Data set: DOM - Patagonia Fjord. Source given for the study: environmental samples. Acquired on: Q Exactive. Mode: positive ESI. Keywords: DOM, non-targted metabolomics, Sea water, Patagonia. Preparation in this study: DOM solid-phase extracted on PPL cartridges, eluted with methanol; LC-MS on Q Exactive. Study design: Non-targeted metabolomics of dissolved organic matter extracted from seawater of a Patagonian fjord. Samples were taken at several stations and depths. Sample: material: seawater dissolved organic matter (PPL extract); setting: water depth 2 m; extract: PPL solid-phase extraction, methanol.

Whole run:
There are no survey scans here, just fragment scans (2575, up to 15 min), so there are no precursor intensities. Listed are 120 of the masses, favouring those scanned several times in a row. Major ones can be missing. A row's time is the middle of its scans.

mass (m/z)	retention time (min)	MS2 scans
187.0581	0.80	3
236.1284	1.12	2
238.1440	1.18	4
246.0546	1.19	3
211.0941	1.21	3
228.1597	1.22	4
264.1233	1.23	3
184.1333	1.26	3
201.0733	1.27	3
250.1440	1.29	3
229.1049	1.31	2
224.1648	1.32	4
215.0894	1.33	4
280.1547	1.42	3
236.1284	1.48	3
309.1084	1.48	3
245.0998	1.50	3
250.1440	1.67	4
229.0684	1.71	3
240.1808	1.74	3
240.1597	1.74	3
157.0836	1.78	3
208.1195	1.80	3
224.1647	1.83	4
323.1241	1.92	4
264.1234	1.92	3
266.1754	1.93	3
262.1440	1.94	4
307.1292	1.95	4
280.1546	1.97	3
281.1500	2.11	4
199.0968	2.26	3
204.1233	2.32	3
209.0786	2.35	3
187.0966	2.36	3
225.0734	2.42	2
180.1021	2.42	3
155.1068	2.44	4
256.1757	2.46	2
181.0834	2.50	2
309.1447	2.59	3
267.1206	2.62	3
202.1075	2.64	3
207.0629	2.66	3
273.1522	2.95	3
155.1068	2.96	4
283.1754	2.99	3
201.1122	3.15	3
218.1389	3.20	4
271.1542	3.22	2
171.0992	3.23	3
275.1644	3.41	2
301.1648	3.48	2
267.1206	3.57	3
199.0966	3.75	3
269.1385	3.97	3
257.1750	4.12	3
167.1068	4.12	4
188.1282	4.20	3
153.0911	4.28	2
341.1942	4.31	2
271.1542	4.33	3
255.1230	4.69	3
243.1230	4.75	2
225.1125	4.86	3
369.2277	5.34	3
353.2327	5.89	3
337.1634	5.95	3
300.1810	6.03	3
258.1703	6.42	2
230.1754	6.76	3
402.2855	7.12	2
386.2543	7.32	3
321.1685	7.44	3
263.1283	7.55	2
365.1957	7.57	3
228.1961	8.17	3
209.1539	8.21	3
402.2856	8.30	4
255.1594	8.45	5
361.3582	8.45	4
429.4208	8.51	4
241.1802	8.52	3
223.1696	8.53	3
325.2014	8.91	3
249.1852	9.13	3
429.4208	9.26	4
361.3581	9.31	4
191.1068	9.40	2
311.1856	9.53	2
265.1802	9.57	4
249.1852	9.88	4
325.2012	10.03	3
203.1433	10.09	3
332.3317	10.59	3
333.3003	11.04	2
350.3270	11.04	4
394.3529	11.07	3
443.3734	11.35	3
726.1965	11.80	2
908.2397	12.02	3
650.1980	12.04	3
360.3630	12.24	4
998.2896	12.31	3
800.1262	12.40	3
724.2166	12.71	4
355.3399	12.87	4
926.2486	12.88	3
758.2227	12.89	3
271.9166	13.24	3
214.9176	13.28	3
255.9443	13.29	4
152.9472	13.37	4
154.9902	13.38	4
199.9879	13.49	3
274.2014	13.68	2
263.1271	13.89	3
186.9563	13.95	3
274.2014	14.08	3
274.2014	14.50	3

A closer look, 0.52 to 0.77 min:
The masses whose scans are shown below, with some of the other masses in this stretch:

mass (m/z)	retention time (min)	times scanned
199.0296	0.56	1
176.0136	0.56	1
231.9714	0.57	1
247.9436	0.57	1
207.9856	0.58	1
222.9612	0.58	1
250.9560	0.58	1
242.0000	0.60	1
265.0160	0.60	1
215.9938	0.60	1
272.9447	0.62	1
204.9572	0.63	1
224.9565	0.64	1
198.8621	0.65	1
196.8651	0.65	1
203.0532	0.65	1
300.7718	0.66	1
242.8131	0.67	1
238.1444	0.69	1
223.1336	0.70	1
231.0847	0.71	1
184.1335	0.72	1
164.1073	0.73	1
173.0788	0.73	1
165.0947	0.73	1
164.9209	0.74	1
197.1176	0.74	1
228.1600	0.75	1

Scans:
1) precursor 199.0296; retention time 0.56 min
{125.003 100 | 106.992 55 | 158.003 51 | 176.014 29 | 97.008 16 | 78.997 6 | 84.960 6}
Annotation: Probably not a sample metabolite as such: calcium adduct ion, CaC8H7N4+. This scan alone may not settle the call. Estimated probability 0.70.

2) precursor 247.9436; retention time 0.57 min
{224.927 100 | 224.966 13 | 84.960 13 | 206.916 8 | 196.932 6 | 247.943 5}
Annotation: Reads as inorganic or metal-containing ion. Estimated probability 0.80.

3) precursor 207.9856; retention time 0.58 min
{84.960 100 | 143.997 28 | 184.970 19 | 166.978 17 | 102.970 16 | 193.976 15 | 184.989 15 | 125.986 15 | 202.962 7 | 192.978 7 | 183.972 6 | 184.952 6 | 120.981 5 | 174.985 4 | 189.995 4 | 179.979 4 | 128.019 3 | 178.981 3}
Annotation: Reads as inorganic or metal-containing ion. Estimated probability 0.80.

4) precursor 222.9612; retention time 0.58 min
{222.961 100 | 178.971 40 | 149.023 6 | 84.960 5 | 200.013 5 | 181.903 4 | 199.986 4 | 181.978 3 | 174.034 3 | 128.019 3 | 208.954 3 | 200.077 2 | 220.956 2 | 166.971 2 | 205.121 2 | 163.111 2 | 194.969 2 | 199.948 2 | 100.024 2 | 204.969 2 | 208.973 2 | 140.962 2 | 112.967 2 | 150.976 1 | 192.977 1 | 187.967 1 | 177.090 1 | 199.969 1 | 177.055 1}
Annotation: Reads as inorganic or metal-containing ion. Estimated probability 0.80.

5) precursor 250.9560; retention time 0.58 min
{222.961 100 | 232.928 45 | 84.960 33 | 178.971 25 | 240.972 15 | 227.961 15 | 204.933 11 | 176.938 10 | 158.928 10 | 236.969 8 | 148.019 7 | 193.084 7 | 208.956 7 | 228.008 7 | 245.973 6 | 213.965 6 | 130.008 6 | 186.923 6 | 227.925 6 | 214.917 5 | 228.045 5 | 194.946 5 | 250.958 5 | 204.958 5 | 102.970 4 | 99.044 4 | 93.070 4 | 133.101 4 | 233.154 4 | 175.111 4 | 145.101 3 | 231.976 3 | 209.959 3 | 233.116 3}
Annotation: Reads as inorganic or metal-containing ion. Estimated probability 0.80.

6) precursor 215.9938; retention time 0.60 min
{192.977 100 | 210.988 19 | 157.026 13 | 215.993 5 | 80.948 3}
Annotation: Reads as inorganic or metal-containing ion. Estimated probability 0.80.

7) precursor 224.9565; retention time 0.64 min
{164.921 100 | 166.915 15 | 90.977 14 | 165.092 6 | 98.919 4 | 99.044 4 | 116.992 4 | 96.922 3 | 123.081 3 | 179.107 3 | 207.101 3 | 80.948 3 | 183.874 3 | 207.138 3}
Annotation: Reads as inorganic or metal-containing ion. This scan alone may not settle the call. Estimated probability 0.61.

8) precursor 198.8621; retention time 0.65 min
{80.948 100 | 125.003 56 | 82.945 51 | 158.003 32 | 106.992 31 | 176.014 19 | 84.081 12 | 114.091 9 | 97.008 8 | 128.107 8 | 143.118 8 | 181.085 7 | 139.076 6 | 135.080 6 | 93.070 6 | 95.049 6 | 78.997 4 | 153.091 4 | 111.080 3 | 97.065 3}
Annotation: Not annotated.

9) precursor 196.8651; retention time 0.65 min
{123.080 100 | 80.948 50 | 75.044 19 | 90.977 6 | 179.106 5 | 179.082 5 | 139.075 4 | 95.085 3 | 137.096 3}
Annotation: No confident match or formula.

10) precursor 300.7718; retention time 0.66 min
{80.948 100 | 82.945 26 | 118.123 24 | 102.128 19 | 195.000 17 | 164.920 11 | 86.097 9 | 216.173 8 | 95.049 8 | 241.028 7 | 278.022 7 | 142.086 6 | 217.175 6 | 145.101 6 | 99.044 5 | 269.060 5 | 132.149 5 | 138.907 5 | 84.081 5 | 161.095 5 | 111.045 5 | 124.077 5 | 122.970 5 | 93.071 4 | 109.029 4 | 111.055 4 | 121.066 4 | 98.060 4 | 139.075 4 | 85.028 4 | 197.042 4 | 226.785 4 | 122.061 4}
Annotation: By mass alone: 99.044 C5H7O2+, 95.049 C6H7O+, 86.097 C5H12N+, 84.081 C5H10N+.

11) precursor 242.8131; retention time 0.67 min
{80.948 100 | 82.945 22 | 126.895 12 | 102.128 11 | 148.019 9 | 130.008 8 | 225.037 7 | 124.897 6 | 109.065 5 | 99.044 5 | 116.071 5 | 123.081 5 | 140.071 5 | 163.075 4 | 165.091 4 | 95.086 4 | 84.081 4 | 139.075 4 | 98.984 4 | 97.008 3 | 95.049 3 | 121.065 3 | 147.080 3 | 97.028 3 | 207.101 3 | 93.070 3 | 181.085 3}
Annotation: Unassigned.

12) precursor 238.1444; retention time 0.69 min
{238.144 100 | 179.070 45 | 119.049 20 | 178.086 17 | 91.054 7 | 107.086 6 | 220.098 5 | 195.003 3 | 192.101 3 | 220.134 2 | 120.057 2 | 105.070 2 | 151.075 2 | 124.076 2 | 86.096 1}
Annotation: The ion is C13H20NO3+. Estimated probability 1.00.
Peak assignments:
- 91.054 = C7H7+
- 105.070 = C8H9+
- 107.086 = C8H11+
- 119.049 = C8H7O+
- 151.075 = C9H11O2+
- 178.086 = C10H12NO2+
- 179.070 = C10H11O3+
- 192.101 = C11H14NO2+
- 220.134 = C13H18NO2+
- 238.144 = C13H20NO3+ precursor

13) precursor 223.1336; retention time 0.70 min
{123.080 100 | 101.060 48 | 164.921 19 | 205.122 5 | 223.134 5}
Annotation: C13H19O3+; most likely C13H18O3 as [M+H]+. No structure assigned. Estimated probability 0.89.
Peak assignments:
- 101.060 = C5H9O2+
- 205.122 = C13H17O2+
- 223.134 = C13H19O3+ precursor

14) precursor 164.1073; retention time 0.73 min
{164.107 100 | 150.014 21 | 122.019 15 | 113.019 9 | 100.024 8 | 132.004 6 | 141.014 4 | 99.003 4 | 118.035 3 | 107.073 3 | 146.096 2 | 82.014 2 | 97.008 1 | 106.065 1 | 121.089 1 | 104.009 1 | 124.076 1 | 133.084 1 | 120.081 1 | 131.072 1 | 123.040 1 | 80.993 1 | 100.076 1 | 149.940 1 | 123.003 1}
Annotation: Ion formula probably C10H14NO+.

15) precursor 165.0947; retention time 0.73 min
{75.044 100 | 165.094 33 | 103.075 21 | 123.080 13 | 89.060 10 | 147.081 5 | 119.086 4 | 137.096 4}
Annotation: Ion formula probably C7H17O2S+. Estimated probability 0.58.
Candidates for C7H17O2S [M]+, with the chance of each:
- 0.11 CCOC(OCC)[S+](C)C (in silico)
- 0.89 something else
Peak assignments:
- 75.044 = C3H7O2+
- 103.075 = C5H11O2+
- 165.094 = C7H17O2S+ precursor

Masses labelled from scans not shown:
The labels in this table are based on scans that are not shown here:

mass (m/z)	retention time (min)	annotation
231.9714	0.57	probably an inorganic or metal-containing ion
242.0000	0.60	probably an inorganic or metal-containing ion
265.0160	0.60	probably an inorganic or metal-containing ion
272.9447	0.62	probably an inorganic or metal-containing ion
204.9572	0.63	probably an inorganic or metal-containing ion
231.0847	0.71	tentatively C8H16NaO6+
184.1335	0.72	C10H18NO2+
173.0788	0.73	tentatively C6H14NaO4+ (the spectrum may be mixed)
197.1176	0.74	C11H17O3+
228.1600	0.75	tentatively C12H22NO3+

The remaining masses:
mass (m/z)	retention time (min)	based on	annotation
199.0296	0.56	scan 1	probably a calcium adduct ion
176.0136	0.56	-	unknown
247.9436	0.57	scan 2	probably an inorganic or metal-containing ion
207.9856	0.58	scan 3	probably an inorganic or metal-containing ion
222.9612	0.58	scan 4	probably an inorganic or metal-containing ion
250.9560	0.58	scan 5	probably an inorganic or metal-containing ion
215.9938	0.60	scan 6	probably an inorganic or metal-containing ion
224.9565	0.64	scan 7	probably an inorganic or metal-containing ion
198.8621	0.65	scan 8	unknown
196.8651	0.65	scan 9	unknown
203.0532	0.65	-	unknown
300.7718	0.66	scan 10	unknown
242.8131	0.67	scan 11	unknown
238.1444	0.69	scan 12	C13H20NO3+
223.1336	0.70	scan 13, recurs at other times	probably C13H18O3 [M+H]+ (perhaps background, or a peak's tail)
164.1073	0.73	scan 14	tentatively C10H14NO+
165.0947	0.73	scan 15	tentatively C7H17O2S+
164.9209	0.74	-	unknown